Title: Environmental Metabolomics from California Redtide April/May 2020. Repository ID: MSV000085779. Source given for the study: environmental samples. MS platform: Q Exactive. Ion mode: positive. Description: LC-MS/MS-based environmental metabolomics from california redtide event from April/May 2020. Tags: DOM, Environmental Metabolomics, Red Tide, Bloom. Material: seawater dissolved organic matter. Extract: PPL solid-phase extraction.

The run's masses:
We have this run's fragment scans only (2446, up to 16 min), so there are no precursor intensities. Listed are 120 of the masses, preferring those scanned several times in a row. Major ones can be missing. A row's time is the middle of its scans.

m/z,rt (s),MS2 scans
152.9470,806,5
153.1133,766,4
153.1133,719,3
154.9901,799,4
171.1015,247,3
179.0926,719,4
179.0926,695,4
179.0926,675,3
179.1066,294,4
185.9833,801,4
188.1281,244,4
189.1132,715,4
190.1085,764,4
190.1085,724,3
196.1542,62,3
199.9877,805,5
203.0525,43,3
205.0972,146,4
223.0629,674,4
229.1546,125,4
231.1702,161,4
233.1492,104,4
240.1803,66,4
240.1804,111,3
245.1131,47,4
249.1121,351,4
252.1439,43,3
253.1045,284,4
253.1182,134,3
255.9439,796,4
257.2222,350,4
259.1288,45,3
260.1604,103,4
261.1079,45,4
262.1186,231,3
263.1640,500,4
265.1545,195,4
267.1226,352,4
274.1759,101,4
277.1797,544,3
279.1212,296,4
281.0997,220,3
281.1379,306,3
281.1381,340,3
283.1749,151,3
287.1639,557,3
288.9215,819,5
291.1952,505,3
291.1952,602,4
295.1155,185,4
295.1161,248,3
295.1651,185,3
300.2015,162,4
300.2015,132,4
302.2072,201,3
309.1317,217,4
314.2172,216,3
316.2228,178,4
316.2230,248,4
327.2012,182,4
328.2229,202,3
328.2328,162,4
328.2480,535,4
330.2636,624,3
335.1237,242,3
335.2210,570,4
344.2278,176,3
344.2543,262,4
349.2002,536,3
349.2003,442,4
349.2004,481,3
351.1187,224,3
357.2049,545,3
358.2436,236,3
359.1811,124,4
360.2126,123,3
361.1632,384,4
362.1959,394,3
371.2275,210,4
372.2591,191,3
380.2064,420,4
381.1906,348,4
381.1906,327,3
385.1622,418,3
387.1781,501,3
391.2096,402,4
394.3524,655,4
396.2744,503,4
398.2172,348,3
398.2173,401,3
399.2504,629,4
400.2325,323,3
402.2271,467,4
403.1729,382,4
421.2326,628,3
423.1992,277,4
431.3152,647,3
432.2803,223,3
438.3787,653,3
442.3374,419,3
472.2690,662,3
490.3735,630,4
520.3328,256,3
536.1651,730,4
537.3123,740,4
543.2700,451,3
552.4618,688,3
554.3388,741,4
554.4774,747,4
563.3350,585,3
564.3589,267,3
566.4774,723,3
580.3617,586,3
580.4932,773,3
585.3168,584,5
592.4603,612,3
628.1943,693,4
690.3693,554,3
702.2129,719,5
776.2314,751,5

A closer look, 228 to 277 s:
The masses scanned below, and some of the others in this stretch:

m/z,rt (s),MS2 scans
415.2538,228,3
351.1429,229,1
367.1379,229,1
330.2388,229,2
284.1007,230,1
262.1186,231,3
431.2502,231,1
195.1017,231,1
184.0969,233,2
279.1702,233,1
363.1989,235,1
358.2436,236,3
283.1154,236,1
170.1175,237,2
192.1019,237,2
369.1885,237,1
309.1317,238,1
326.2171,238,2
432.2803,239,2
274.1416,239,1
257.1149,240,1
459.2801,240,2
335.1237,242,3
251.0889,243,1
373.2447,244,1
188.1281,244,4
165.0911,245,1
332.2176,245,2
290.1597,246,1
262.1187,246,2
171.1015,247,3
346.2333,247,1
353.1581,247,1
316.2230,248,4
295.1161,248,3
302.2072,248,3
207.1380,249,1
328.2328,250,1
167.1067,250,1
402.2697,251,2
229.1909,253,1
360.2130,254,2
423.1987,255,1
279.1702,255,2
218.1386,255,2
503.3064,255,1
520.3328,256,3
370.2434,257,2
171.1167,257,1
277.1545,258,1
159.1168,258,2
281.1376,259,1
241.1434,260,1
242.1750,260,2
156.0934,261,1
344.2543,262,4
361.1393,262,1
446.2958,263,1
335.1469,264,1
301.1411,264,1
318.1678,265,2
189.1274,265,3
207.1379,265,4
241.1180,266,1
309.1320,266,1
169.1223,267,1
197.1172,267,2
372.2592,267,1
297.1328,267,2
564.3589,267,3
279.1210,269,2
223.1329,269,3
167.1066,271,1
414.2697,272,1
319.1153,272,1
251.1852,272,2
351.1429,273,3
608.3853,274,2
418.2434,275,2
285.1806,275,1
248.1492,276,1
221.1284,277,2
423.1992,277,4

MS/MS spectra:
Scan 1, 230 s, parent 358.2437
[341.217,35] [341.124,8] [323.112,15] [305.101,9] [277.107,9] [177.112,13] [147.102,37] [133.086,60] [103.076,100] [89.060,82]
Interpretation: Tentatively COCCOCCOCCOCCOCCOCCOCCO or a related isomer (C15H32O8, [M+NH4]+). Estimated probability 0.51.
Structure candidates for C15H32O8 [M+NH4]+, most likely first: COCCOCCOCCOCCOCCOCCOCCO (40%) | other (60%)
Peaks: m/z 89.060 C4H9O2+ | m/z 103.076 C5H11O2+ | m/z 147.102 C7H15O3+ | m/z 177.112 C8H17O4+ | m/z 341.217 C15H33O8+ (loss of NH3)

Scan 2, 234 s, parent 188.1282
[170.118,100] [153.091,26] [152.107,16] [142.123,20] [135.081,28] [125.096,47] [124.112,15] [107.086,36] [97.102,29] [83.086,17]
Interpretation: [M+H]+ of C9H17NO3; best candidate, uncertain: 9-amino-9-oxononanoic acid, NC(=O)CCCCCCCC(=O)O. Estimated probability 0.53.
Structure candidates for C9H17NO3 [M+H]+, most likely first: 9-amino-9-oxononanoic acid, NC(=O)CCCCCCCC(=O)O (53%) | 8-amino-7-oxononanoic acid, CC(N)C(=O)CCCCCC(=O)O (7%) | 8-amino-2-methyl-8-oxooctanoic acid, CC(CCCCCC(N)=O)C(=O)O (5%) | other (35%)
Peaks: m/z 83.086 C6H11+ (loss of C3H7NO3) | m/z 97.102 C7H13+ (loss of C2H5NO3) | m/z 107.086 C8H11+ | m/z 124.112 C8H14N+ (loss of CH2O2 + H2O) | m/z 125.096 C8H13O+ (loss of CH5NO2) | m/z 142.123 C8H16NO+ (loss of CH2O2) | m/z 152.107 C9H14NO+ (loss of 2 H2O) | m/z 153.091 C9H13O2+ (loss of H2O + NH3) | m/z 170.118 C9H16NO2+ (loss of H2O)

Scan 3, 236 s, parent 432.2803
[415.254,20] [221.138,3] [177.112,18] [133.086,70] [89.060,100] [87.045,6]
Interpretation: [M+NH4]+ of C18H38O10; best candidate, uncertain: Nonaethylene glycol, OCCOCCOCCOCCOCCOCCOCCOCCOCCO. Estimated probability 0.56.
Structure candidates for C18H38O10 [M+NH4]+, most likely first: Nonaethylene glycol, OCCOCCOCCOCCOCCOCCOCCOCCOCCO (56%) | other (44%)
Peaks: m/z 87.045 C4H7O2+ | m/z 89.060 C4H9O2+ | m/z 177.112 C8H17O4+ | m/z 415.254 C18H39O10+ (loss of NH3)

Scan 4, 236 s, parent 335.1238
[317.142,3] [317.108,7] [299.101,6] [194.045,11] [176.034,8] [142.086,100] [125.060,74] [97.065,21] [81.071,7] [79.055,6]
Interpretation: Tentative composition C16H19N2O6+. Estimated probability 0.80.
Peaks: m/z 79.055 C6H7+ | m/z 81.071 C6H9+ | m/z 97.065 C6H9O+ | m/z 125.060 C7H9O2+ | m/z 142.086 C7H12NO2+ (loss of C9H7NO4) | m/z 176.034 C9H6NO3+ (loss of C7H13NO3) | m/z 194.045 C9H8NO4+ (loss of C7H11NO2)

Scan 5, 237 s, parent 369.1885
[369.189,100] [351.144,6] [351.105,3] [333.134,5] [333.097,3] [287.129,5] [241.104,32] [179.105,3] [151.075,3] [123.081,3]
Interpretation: Tentative composition C17H30NaO7+. This spectrum alone may not be enough to confirm it. Estimated probability 0.67.
Peaks: m/z 151.075 C9H11O2+ | m/z 179.105 C9H16NaO2+ (loss of C8H14O5) | m/z 241.104 C10H18NaO5+ (loss of C7H12O2) | m/z 369.189 C17H30NaO7+ (precursor)

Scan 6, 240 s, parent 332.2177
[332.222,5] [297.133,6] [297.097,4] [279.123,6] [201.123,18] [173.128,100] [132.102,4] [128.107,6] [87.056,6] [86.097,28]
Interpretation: C15H30N3O5+; most likely C15H29N3O5 as [M+H]+. No structure assigned. Estimated probability 0.96. Class: Carboxylic acids and derivatives.
Structure candidates for C15H29N3O5 [M+H]+, most likely first: Ser-Ile-Ile, CCC(C)C(NC(=O)C(NC(=O)C(N)CO)C(C)CC)C(=O)O (16%) | Ser-Ile-Leu, CCC(C)C(NC(=O)C(N)CO)C(=O)NC(CC(C)C)C(=O)O (10%) | Ser-Leu-Leu, CC(C)CC(NC(=O)C(CC(C)C)NC(=O)C(N)CO)C(=O)O (4%) | Ser-Leu-Ile, CCC(C)C(NC(=O)C(CC(C)C)NC(=O)C(N)CO)C(=O)O (4%) | other (66%)
Peaks: m/z 86.097 C5H12N+ | m/z 87.056 C3H7N2O+ | m/z 128.107 C7H14NO+ | m/z 173.128 C8H17N2O2+ (loss of C7H13NO3) | m/z 201.123 C9H17N2O3+ (loss of C6H13NO2) | m/z 332.222 C15H30N3O5+ (precursor)

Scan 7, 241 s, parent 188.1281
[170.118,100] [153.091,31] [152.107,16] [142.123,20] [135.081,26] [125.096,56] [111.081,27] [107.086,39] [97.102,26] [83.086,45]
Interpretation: [M+H]+ of C9H17NO3; best candidate, uncertain: 9-amino-9-oxononanoic acid, NC(=O)CCCCCCCC(=O)O. Estimated probability 0.53.
Structure candidates for C9H17NO3 [M+H]+, most likely first: 9-amino-9-oxononanoic acid, NC(=O)CCCCCCCC(=O)O (53%) | 8-amino-7-oxononanoic acid, CC(N)C(=O)CCCCCC(=O)O (7%) | 8-amino-2-methyl-8-oxooctanoic acid, CC(CCCCCC(N)=O)C(=O)O (5%) | other (35%)
Peaks: m/z 83.086 C6H11+ (loss of C3H7NO3) | m/z 97.102 C7H13+ (loss of C2H5NO3) | m/z 107.086 C8H11+ | m/z 111.081 C7H11O+ (loss of C2H7NO2) | m/z 125.096 C8H13O+ (loss of CH5NO2) | m/z 142.123 C8H16NO+ (loss of CH2O2) | m/z 152.107 C9H14NO+ (loss of 2 H2O) | m/z 153.091 C9H13O2+ (loss of H2O + NH3) | m/z 170.118 C9H16NO2+ (loss of H2O)

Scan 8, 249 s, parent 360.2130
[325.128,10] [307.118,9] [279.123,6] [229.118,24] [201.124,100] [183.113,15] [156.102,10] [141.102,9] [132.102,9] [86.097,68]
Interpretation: C16H30N3O6+; most likely C16H29N3O6 as [M+H]+. No structure assigned. Estimated probability 0.95.
Structure candidates for C16H29N3O6 [M+H]+, most likely first: Asp-Ile-Ile, CCC(C)C(NC(=O)C(NC(=O)C(N)CC(=O)O)C(C)CC)C(=O)O (11%) | Asp-Leu-Ile, CCC(C)C(NC(=O)C(CC(C)C)NC(=O)C(N)CC(=O)O)C(=O)O (8%) | Asp-Leu-Leu, CC(C)CC(NC(=O)C(CC(C)C)NC(=O)C(N)CC(=O)O)C(=O)O (7%) | Asp-Ile-Leu, CCC(C)C(NC(=O)C(N)CC(=O)O)C(=O)NC(CC(C)C)C(=O)O (7%) | other (67%)
Peaks: m/z 86.097 C5H12N+ | m/z 132.102 C6H14NO2+ | m/z 141.102 C7H13N2O+ | m/z 156.102 C8H14NO2+ | m/z 183.113 C9H15N2O2+ (loss of C7H15NO4) | m/z 201.124 C9H17N2O3+ (loss of C7H13NO3) | m/z 229.118 C10H17N2O4+ (loss of C6H13NO2)

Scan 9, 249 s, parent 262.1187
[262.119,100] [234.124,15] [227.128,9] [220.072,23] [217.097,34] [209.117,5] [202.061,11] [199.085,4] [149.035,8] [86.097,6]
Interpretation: C13H15N3O3, [M+H]+: Imazapyr or an isomer (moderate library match). CC(C)C1(C)N=C(c2ncccc2C(=O)O)NC1=O.
Peaks: m/z 86.097 C5H12N+ (loss of C8H4N2O3) | m/z 149.035 C7H5N2O2+ (loss of C6H11NO) | m/z 202.061 C10H8N3O2+ (loss of C3H8O) | m/z 217.097 C12H13N2O2+ (loss of CH3NO) | m/z 220.072 C10H10N3O3+ (loss of C3H6) | m/z 234.124 C12H16N3O2+ (loss of CO) | m/z 262.119 C13H16N3O3+ (precursor)

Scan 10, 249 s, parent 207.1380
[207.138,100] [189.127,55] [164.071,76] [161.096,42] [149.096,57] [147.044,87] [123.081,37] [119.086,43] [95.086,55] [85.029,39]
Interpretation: The ion is C13H19O2+. Estimated probability 1.00.
Peaks: m/z 85.029 C4H5O2+ (loss of C9H14) | m/z 95.086 C7H11+ (loss of C6H8O2) | m/z 119.086 C9H11+ (loss of C4H8O2) | m/z 149.096 C10H13O+ (loss of C3H6O) | m/z 161.096 C11H13O+ (loss of C2H6O) | m/z 189.127 C13H17O+ (loss of H2O) | m/z 207.138 C13H19O2+ (precursor)

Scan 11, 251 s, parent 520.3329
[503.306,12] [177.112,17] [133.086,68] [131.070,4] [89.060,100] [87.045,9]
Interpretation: undecaethylene glycol, C22H46O12, [M+NH4]+, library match (level 2). SMILES OCCOCCOCCOCCOCCOCCOCCOCCOCCOCCOCCO Stereochemistry is not determined.
Peaks: m/z 87.045 C4H7O2+ | m/z 89.060 C4H9O2+ from *CCOCCO | m/z 131.070 C6H11O3+ | m/z 177.112 C8H17O4+ from *CCOCCOCCOCCO | m/z 503.306 C22H47O12+ (loss of NH3)

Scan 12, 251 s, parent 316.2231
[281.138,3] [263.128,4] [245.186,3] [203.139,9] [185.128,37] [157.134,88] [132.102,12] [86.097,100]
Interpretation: C15H30N3O4+; most likely C15H29N3O4 as [M+H]+. No structure assigned. Estimated probability 0.99.
Structure candidates for C15H29N3O4 [M+H]+, most likely first: Leu-Ala-Leu, CC(C)CC(N)C(=O)NC(C)C(=O)NC(CC(C)C)C(=O)O (13%) | other (87%)
Peaks: m/z 86.097 C5H12N+ | m/z 132.102 C6H14NO2+ (loss of C9H16N2O2) | m/z 157.134 C8H17N2O+ (loss of C7H13NO3) | m/z 185.128 C9H17N2O2+ (loss of C6H13NO2) | m/z 203.139 C9H19N2O3+ (loss of C6H11NO)

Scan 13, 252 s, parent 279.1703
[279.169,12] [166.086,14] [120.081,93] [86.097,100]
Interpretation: Tentatively H-Leu-Phe-OH, CC(C)CC(N)C(=O)NC(Cc1ccccc1)C(=O)O or a related isomer (C15H22N2O3, [M+H]+). Estimated probability 0.53. Class: Carboxylic acids and derivatives.
Peaks: m/z 86.097 C5H12N+ (loss of C10H11NO3) | m/z 120.081 C8H10N+ (loss of C7H13NO3) | m/z 166.086 C9H12NO2+ (loss of C6H11NO) | m/z 279.169 C15H23N2O3+ (precursor)

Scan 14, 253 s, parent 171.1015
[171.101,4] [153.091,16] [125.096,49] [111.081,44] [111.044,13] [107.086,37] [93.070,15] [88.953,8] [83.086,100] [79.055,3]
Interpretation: This mass peaks at the same time as that of scan 2, and the two masses fit one molecule, C9H17NO3, as [M+H]+ there and [M+H-NH3]+ here. So this ion is probably C9H15O3+.
Peaks: m/z 79.055 C6H7+ (loss of C3H8O3) | m/z 83.086 C6H11+ (loss of C3H4O3) | m/z 93.070 C7H9+ (loss of C2H6O3) | m/z 107.086 C8H11+ (loss of CH2O2 + H2O) | m/z 111.081 C7H11O+ (loss of C2H4O2) | m/z 125.096 C8H13O+ (loss of CH2O2) | m/z 153.091 C9H13O2+ (loss of H2O) | m/z 171.101 C9H15O3+ (precursor)

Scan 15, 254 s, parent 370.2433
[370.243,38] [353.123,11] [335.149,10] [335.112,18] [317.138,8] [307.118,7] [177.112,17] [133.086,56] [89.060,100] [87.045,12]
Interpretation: Tentative composition C16H36NO8+. This ion alone may not settle the call. Estimated probability 0.89.
Peaks: m/z 87.045 C4H7O2+ | m/z 89.060 C4H9O2+ | m/z 177.112 C8H17O4+ (loss of C8H19NO4) | m/z 370.243 C16H36NO8+ (precursor)

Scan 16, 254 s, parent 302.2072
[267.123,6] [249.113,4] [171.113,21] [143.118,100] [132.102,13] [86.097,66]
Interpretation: C14H28N3O4+; most likely C14H27N3O4 as [M+H]+. No structure assigned. Estimated probability 0.97.
Structure candidates for C14H27N3O4 [M+H]+, most likely first: Gly-Ile-Ile, CCC(C)C(NC(=O)C(NC(=O)CN)C(C)CC)C(=O)O (17%) | Gly-Leu-Ile, CCC(C)C(NC(=O)C(CC(C)C)NC(=O)CN)C(=O)O (5%) | Gly-Ile-Leu, CCC(C)C(NC(=O)CN)C(=O)NC(CC(C)C)C(=O)O (4%) | other (74%)
Peaks: m/z 86.097 C5H12N+ | m/z 132.102 C6H14NO2+ (loss of C8H14N2O2) | m/z 143.118 C7H15N2O+ (loss of C7H13NO3) | m/z 171.113 C8H15N2O2+ (loss of C6H13NO2)

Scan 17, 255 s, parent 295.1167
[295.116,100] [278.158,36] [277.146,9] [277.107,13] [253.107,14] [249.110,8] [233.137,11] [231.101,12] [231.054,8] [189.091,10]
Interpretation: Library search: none. No formula scored well. Losses from the precursor: H2O to 277.107, C2H2O to 253.107, CH2O2 + H2O to 231.101.

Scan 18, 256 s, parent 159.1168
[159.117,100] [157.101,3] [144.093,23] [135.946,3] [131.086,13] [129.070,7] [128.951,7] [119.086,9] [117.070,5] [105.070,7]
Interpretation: The ion is C12H15+. Estimated probability 0.92.
Peaks: m/z 105.070 C8H9+ (loss of C4H6) | m/z 117.070 C9H9+ (loss of C3H6) | m/z 119.086 C9H11+ (loss of C3H4) | m/z 129.070 C10H9+ (loss of C2H6) | m/z 131.086 C10H11+ (loss of C2H4) | m/z 144.093 C11H12+• | m/z 159.117 C12H15+ (precursor)

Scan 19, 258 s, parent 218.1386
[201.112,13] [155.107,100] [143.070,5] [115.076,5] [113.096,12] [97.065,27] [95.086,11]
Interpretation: The ion is C10H20NO4+. Estimated probability 1.00.
Peaks: m/z 95.086 C7H11+ (loss of C3H9NO4) | m/z 97.065 C6H9O+ (loss of C4H11NO3) | m/z 113.096 C7H13O+ (loss of C3H7NO3) | m/z 115.076 C6H11O2+ (loss of C4H9NO2) | m/z 143.070 C7H11O3+ (loss of C3H9NO) | m/z 155.107 C9H15O2+ (loss of CH5NO2) | m/z 201.112 C10H17O4+ (loss of NH3)

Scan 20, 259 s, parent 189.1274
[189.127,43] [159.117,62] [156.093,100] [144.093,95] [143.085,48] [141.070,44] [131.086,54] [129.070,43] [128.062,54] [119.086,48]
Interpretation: The ion is C13H17O+. Estimated probability 1.00.
Peaks: m/z 119.086 C9H11+ (loss of C4H6O) | m/z 128.062 C10H8+• | m/z 129.070 C10H9+ (loss of C3H8O) | m/z 131.086 C10H11+ (loss of C3H6O) | m/z 141.070 C11H9+ | m/z 143.085 C11H11+ (loss of C2H6O) | m/z 144.093 C11H12+• | m/z 156.093 C12H12+• | m/z 159.117 C12H15+ (loss of CH2O) | m/z 189.127 C13H17O+ (precursor)

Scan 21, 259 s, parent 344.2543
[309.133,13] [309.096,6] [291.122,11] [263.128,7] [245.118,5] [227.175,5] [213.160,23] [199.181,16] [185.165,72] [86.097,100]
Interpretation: Tentatively Val-Leu-Ile, CCC(C)C(NC(=O)C(CC(C)C)NC(=O)C(N)C(C)C)C(=O)O or a related isomer (C17H33N3O4, [M+H]+). Estimated probability 0.50.
Peaks: m/z 86.097 C5H12N+ | m/z 185.165 C10H21N2O+ (loss of C7H13NO3) | m/z 199.181 C11H23N2O+ (loss of C6H11NO3) | m/z 213.160 C11H21N2O2+ (loss of C6H13NO2) | m/z 227.175 C12H23N2O2+ (loss of C5H11NO2)

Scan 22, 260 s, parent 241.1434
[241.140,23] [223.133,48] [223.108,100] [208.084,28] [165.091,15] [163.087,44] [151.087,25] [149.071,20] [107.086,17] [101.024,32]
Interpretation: C13H21O4+; most likely C13H20O4 as [M+H]+. No structure assigned. Much of the strong signal is not assigned to this ion.

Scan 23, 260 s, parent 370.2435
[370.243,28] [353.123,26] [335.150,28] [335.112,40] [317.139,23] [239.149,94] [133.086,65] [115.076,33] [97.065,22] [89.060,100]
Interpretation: C16H36NO8+; most likely C16H32O8 as [M+NH4]+. No structure assigned. Estimated probability 0.88.
Peaks: m/z 89.060 C4H9O2+ | m/z 97.065 C6H9O+ | m/z 115.076 C6H11O2+ | m/z 239.149 C10H23O6+ (loss of C6H13NO2) | m/z 370.243 C16H36NO8+ (precursor)

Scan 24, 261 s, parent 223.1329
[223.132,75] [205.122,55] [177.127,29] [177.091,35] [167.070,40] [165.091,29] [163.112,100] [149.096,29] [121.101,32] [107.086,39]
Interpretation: The ion is C13H19O3+. Estimated probability 1.00.
Peaks: m/z 107.086 C8H11+ (loss of C5H8O3) | m/z 149.096 C10H13O+ (loss of C3H6O2) | m/z 163.112 C11H15O+ (loss of C2H4O2) | m/z 165.091 C10H13O2+ (loss of C3H6O) | m/z 167.070 C9H11O3+ (loss of C4H8) | m/z 177.091 C11H13O2+ (loss of C2H6O) | m/z 177.127 C12H17O+ (loss of CH2O2) | m/z 205.122 C13H17O2+ (loss of H2O) | m/z 223.132 C13H19O3+ (precursor)

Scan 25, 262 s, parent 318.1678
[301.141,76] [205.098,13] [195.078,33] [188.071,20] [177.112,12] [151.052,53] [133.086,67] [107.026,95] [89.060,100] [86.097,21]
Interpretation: Tentative composition C12H29ClNO6+. Estimated probability 0.84.
Peaks: m/z 89.060 C4H9O2+ | m/z 107.026 C4H8ClO+ | m/z 151.052 C6H12ClO2+ | m/z 301.141 C12H26ClO6+ (loss of NH3)

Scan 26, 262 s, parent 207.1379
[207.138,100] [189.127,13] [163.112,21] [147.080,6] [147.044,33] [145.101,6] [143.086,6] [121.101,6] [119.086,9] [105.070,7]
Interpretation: The ion is C13H19O2+. Estimated probability 1.00.
Peaks: m/z 105.070 C8H9+ (loss of C5H10O2) | m/z 119.086 C9H11+ (loss of C4H8O2) | m/z 143.086 C11H11+ | m/z 147.080 C10H11O+ (loss of C3H8O) | m/z 163.112 C11H15O+ (loss of C2H4O) | m/z 189.127 C13H17O+ (loss of H2O) | m/z 207.138 C13H19O2+ (precursor)

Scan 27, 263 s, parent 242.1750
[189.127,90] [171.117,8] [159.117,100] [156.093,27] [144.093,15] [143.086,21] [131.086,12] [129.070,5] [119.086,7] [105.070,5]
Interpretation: C13H24NO3+; most likely C13H20O3 as [M+NH4]+. No structure assigned. Estimated probability 0.84.
Structure candidates for C13H20O3 [M+NH4]+, most likely first: 2-[3,5-bis(2-hydroxyethyl)-4-methylphenyl]ethanol, Cc1c(CCO)cc(CCO)cc1CCO (23%) | other (77%)
Peaks: m/z 105.070 C8H9+ | m/z 119.086 C9H11+ | m/z 129.070 C10H9+ | m/z 131.086 C10H11+ | m/z 143.086 C11H11+ | m/z 144.093 C11H12+• | m/z 156.093 C12H12+• | m/z 159.117 C12H15+ | m/z 171.117 C13H15+ | m/z 189.127 C13H17O+ (loss of 2 H2O + NH3)

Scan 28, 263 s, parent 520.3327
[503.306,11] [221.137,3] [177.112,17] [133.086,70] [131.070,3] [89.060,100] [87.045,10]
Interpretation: [M+NH4]+, C22H46O12, OCCOCCOCCOCCOCCOCCOCCOCCOCCOCCOCCO, undecaethylene glycol [level 2] Stereochemistry is not determined.
Peaks: m/z 87.045 C4H7O2+ | m/z 89.060 C4H9O2+ from *CCOCCO | m/z 131.070 C6H11O3+ | m/z 177.112 C8H17O4+ from *CCOCCOCCOCCO | m/z 503.306 C22H47O12+ (loss of NH3)

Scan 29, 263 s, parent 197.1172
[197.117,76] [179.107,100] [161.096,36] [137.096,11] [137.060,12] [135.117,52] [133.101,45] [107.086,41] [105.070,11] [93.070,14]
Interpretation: Putatively Loliolide (C11H16O3, [M+H]+): CC1(C)CC(O)CC2(C)OC(=O)C=C12.
Peaks: m/z 93.070 C7H9+ (loss of C4H8O3) | m/z 105.070 C8H9+ (loss of C3H8O3) | m/z 107.086 C8H11+ (loss of C3H6O3) | m/z 135.117 C10H15+ (loss of CH2O3) | m/z 137.060 C8H9O2+ (loss of C3H8O) | m/z 137.096 C9H13O+ (loss of C2H4O2) | m/z 161.096 C11H13O+ (loss of 2 H2O) | m/z 179.107 C11H15O2+ (loss of H2O) | m/z 197.117 C11H17O3+ (precursor)

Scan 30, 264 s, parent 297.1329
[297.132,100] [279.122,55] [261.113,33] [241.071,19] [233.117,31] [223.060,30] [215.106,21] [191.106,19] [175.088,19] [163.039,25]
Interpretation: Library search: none. No formula scored well. Losses from the precursor: 2 H2O to 261.113, C4H8 to 241.071, CH2O2 + H2O to 233.117.

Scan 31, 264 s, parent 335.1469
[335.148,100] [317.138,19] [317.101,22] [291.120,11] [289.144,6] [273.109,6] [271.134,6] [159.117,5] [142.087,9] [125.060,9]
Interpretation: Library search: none. No formula scored well. Losses from the precursor: H2O to 317.138. By mass alone: 159.117 C12H15+, 142.087 C7H12NO2+, 125.060 C7H9O2+.

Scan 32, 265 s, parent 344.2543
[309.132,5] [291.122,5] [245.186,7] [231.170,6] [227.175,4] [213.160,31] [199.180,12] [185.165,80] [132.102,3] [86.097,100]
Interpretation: Tentatively Val-Leu-Ile, CCC(C)C(NC(=O)C(CC(C)C)NC(=O)C(N)C(C)C)C(=O)O or a related isomer (C17H33N3O4, [M+H]+). Estimated probability 0.51.
Peaks: m/z 86.097 C5H12N+ | m/z 185.165 C10H21N2O+ (loss of C7H13NO3) | m/z 199.180 C11H23N2O+ (loss of C6H11NO3) | m/z 213.160 C11H21N2O2+ (loss of C6H13NO2) | m/z 231.170 C11H23N2O3+ (loss of C6H11NO) | m/z 245.186 C12H25N2O3+ (loss of C5H9NO)

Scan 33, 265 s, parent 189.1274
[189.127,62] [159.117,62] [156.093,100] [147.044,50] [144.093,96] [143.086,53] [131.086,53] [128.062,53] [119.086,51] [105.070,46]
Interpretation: The ion is C13H17O+. Estimated probability 1.00.
Peaks: m/z 105.070 C8H9+ (loss of C5H8O) | m/z 119.086 C9H11+ (loss of C4H6O) | m/z 128.062 C10H8+• | m/z 131.086 C10H11+ (loss of C3H6O) | m/z 143.086 C11H11+ (loss of C2H6O) | m/z 144.093 C11H12+• | m/z 156.093 C12H12+• | m/z 159.117 C12H15+ (loss of CH2O) | m/z 189.127 C13H17O+ (precursor)

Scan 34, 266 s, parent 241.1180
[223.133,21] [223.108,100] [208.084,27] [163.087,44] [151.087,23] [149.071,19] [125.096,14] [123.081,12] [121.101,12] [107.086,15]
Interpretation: C11H17N2O4+; most likely C11H16N2O4 as [M+H]+. No structure assigned. Estimated probability 0.98.
Peaks: m/z 107.086 C8H11+ (loss of C3H6N2O4) | m/z 125.096 C8H13O+ (loss of C3H4N2O3) | m/z 149.071 C8H9N2O+ (loss of C3H8O3) | m/z 151.087 C8H11N2O+ (loss of C3H6O3) | m/z 163.087 C9H11N2O+ (loss of C2H6O3) | m/z 208.084 C10H12N2O3+• | m/z 223.108 C11H15N2O3+ (loss of H2O)

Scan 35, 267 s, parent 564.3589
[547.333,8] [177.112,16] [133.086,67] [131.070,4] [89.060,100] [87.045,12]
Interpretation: [M+NH4]+ of dodecaethylene glycol (C24H50O13); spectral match. OCCOCCOCCOCCOCCOCCOCCOCCOCCOCCOCCOCCO.
Peaks: m/z 87.045 C4H7O2+ | m/z 89.060 C4H9O2+ from *CCOCCO | m/z 131.070 C6H11O3+ | m/z 177.112 C8H17O4+ from *CCOCCOCCOCCO | m/z 547.333 C24H51O13+ (loss of NH3)

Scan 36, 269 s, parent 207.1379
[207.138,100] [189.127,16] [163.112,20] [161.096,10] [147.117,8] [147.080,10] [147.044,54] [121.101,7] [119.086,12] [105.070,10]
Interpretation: The ion is C13H19O2+. Estimated probability 1.00.
Peaks: m/z 105.070 C8H9+ (loss of C5H10O2) | m/z 119.086 C9H11+ (loss of C4H8O2) | m/z 147.080 C10H11O+ (loss of C3H8O) | m/z 147.117 C11H15+ (loss of C2H4O2) | m/z 161.096 C11H13O+ (loss of C2H6O) | m/z 163.112 C11H15O+ (loss of C2H4O) | m/z 189.127 C13H17O+ (loss of H2O) | m/z 207.138 C13H19O2+ (precursor)

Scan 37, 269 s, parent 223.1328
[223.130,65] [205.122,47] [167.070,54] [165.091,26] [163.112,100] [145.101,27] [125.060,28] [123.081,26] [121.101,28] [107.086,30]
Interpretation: The ion is C13H19O3+. Estimated probability 1.00.
Peaks: m/z 107.086 C8H11+ (loss of C5H8O3) | m/z 125.060 C7H9O2+ (loss of C6H10O) | m/z 163.112 C11H15O+ (loss of C2H4O2) | m/z 165.091 C10H13O2+ (loss of C3H6O) | m/z 167.070 C9H11O3+ (loss of C4H8) | m/z 205.122 C13H17O2+ (loss of H2O)

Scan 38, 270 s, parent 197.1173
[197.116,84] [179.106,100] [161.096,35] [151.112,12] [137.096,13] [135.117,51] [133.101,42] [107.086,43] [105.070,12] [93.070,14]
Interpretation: [M+H]+, C11H16O3, C1(C)(C)CC(O)CC2(C)OC(=O)C=C12, Loliolide [level 2].
Peaks: m/z 93.070 C7H9+ (loss of C4H8O3) | m/z 105.070 C8H9+ (loss of C3H8O3) | m/z 107.086 C8H11+ (loss of C3H6O3) | m/z 135.117 C10H15+ (loss of CH2O3) | m/z 137.096 C9H13O+ (loss of C2H4O2) | m/z 151.112 C10H15O+ (loss of CH2O2) | m/z 161.096 C11H13O+ (loss of 2 H2O) | m/z 179.106 C11H15O2+ (loss of H2O) | m/z 197.116 C11H17O3+ (precursor)

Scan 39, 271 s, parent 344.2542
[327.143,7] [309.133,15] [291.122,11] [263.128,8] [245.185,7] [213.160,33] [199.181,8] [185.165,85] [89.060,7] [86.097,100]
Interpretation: Tentatively Val-Leu-Ile, CCC(C)C(NC(=O)C(CC(C)C)NC(=O)C(N)C(C)C)C(=O)O or a related isomer (C17H33N3O4, [M+H]+). Estimated probability 0.50.
Peaks: m/z 86.097 C5H12N+ | m/z 185.165 C10H21N2O+ (loss of C7H13NO3) | m/z 199.181 C11H23N2O+ (loss of C6H11NO3) | m/z 213.160 C11H21N2O2+ (loss of C6H13NO2)

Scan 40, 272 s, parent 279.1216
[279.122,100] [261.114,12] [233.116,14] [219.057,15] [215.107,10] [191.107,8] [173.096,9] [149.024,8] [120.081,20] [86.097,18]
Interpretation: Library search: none. No formula scored well. Losses from the precursor: CH2O2 to 233.116, CH2O2 + H2O to 215.107. By mass alone: 173.096 C12H13O+, 120.081 C8H10N+. Often a marker: 120.081 (phenylalanine immonium); isomers are possible.

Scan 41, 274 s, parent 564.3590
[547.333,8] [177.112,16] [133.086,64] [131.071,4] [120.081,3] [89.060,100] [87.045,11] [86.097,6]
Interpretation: The ion is C24H54NO13+. Estimated probability 1.00.
Peaks: m/z 87.045 C4H7O2+ | m/z 89.060 C4H9O2+ | m/z 131.071 C6H11O3+ | m/z 177.112 C8H17O4+ | m/z 547.333 C24H51O13+ (loss of NH3)

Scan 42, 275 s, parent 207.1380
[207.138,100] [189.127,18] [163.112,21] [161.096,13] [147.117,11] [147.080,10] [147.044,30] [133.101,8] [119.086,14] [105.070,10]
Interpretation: The ion is C13H19O2+. Estimated probability 1.00.
Peaks: m/z 105.070 C8H9+ (loss of C5H10O2) | m/z 119.086 C9H11+ (loss of C4H8O2) | m/z 147.080 C10H11O+ (loss of C3H8O) | m/z 147.117 C11H15+ (loss of C2H4O2) | m/z 161.096 C11H13O+ (loss of C2H6O) | m/z 163.112 C11H15O+ (loss of C2H4O) | m/z 189.127 C13H17O+ (loss of H2O) | m/z 207.138 C13H19O2+ (precursor)

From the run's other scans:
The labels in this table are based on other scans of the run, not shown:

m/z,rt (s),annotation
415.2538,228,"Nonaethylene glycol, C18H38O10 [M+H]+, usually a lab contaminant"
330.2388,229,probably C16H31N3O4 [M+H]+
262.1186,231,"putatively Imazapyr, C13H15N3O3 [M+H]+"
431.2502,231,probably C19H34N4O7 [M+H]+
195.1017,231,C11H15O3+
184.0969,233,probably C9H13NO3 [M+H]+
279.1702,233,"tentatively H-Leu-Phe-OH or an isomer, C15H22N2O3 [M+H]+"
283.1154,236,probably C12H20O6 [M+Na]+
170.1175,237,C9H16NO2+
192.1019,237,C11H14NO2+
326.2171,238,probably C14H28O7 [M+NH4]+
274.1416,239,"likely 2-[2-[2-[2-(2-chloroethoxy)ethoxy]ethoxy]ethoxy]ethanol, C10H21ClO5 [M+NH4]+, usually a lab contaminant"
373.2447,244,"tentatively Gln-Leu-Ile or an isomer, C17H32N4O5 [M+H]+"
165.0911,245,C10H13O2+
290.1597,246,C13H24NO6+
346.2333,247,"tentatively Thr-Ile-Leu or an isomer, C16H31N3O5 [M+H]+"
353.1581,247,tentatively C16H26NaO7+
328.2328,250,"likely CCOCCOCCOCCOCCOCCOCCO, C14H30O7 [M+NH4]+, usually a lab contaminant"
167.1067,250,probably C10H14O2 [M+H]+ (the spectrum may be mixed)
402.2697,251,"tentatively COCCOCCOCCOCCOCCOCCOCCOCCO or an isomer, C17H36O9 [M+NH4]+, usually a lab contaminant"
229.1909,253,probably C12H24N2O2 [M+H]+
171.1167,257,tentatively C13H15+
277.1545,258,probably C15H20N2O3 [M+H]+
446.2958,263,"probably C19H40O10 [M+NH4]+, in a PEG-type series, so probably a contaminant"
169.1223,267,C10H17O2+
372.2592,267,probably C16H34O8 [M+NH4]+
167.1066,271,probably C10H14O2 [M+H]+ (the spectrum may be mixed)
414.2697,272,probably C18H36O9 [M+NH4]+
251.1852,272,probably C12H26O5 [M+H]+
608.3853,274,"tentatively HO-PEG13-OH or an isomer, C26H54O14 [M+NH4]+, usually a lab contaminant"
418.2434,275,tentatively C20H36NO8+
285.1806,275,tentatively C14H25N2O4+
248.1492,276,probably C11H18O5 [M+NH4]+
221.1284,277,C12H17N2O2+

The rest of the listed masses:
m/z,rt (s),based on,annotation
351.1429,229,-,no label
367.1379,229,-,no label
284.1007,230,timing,probably [M+Na]+ of the molecule that gives 262.1186 (putatively Imazapyr)
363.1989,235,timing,"probably [M+Na]+ of the molecule that gives 358.2436 (tentatively COCCOCCOCCOCCOCCOCCOCCO or an isomer), usually a lab contaminant"
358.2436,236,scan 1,"tentatively COCCOCCOCCOCCOCCOCCOCCO or an isomer, C15H32O8 [M+NH4]+, usually a lab contaminant"
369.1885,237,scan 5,tentatively C17H30NaO7+
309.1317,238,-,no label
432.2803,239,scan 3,"tentatively Nonaethylene glycol, C18H38O10 [M+NH4]+, usually a lab contaminant"
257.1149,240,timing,"probably [M+H]+ of the molecule that gives 274.1416 (C10H21ClO5), usually a lab contaminant"
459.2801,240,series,"probably a PEG-type polymer or detergent, in a series with steps of C2H4O"
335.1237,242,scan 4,tentatively C16H19N2O6+
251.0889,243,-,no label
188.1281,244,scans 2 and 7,"tentatively 9-amino-9-oxononanoic acid, C9H17NO3 [M+H]+"
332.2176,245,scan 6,probably C15H29N3O5 [M+H]+
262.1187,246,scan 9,"tentatively Imazapyr or an isomer, C13H15N3O3 [M+H]+"
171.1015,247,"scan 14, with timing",probably [M+H-NH3]+ of the molecule that gives 188.1281 (tentatively 9-amino-9-oxononanoic acid)
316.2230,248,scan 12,probably C15H29N3O4 [M+H]+
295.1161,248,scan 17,no label
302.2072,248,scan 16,probably C14H27N3O4 [M+H]+
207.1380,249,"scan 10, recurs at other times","C13H19O2+ (perhaps background, or a peak's tail)"
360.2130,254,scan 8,probably C16H29N3O6 [M+H]+
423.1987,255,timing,"probably [M+K]+ of the molecule that gives 402.2697 (tentatively COCCOCCOCCOCCOCCOCCOCCOCCO or an isomer), usually a lab contaminant"
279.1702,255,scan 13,"tentatively H-Leu-Phe-OH or an isomer, C15H22N2O3 [M+H]+"
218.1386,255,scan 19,C10H20NO4+
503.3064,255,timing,"probably [M+H]+ of the molecule that gives 520.3328 (putatively undecaethylene glycol), usually a lab contaminant"
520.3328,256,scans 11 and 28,"putatively undecaethylene glycol, C22H46O12 [M+NH4]+, usually a lab contaminant"
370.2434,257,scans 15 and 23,probably C16H32O8 [M+NH4]+
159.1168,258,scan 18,C12H15+
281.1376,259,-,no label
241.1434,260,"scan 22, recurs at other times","probably C13H20O4 [M+H]+ (the spectrum may be mixed) (perhaps background, or a peak's tail)"
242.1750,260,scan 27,probably C13H20O3 [M+NH4]+
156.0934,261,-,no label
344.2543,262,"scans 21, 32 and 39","tentatively Val-Leu-Ile or an isomer, C17H33N3O4 [M+H]+"
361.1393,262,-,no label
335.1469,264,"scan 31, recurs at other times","no label (perhaps background, or a peak's tail)"
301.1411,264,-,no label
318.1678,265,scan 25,"tentatively C12H29ClNO6+, in a PEG-type series, so probably a contaminant"
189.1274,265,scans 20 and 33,C13H17O+
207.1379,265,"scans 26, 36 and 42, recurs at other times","C13H19O2+ (perhaps background, or a peak's tail)"
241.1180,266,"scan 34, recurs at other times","probably C11H16N2O4 [M+H]+ (perhaps background, or a peak's tail)"
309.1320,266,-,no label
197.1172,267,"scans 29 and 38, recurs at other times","putatively Loliolide, C11H16O3 [M+H]+ (perhaps background, or a peak's tail)"
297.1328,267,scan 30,no label
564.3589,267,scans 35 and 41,"putatively dodecaethylene glycol, C24H50O13 [M+NH4]+, usually a lab contaminant"
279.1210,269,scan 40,no label
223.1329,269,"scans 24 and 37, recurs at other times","C13H19O3+ (perhaps background, or a peak's tail)"
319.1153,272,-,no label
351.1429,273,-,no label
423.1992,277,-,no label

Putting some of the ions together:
- At 231 s, 2 masses probably come from one molecule, putatively Imazapyr (C13H15N3O3): 262.1186 [M+H]+ and 284.1007 [M+Na]+.
- At 236 s, 2 masses probably come from one molecule, tentatively COCCOCCOCCOCCOCCOCCOCCO or an isomer (C15H32O8), usually a lab contaminant: 358.2436 [M+NH4]+ and 363.1989 [M+Na]+.
- At 239 s, 2 masses probably come from one molecule, likely 2-[2-[2-[2-(2-chloroethoxy)ethoxy]ethoxy]ethoxy]ethanol (C10H21ClO5), usually a lab contaminant: 274.1416 [M+NH4]+ and 257.1149 [M+H]+.
- At 244 s, 2 masses probably come from one molecule, tentatively 9-amino-9-oxononanoic acid (C9H17NO3): 188.1281 [M+H]+ and 171.1015 [M+H-NH3]+.
- At 251 s, 2 masses probably come from one molecule, tentatively COCCOCCOCCOCCOCCOCCOCCOCCO or an isomer (C17H36O9), usually a lab contaminant: 402.2697 [M+NH4]+ and 423.1987 [M+K]+.
- At 256 s, 2 masses probably come from one molecule, putatively undecaethylene glycol (C22H46O12), usually a lab contaminant: 520.3328 [M+NH4]+ and 503.3064 [M+H]+.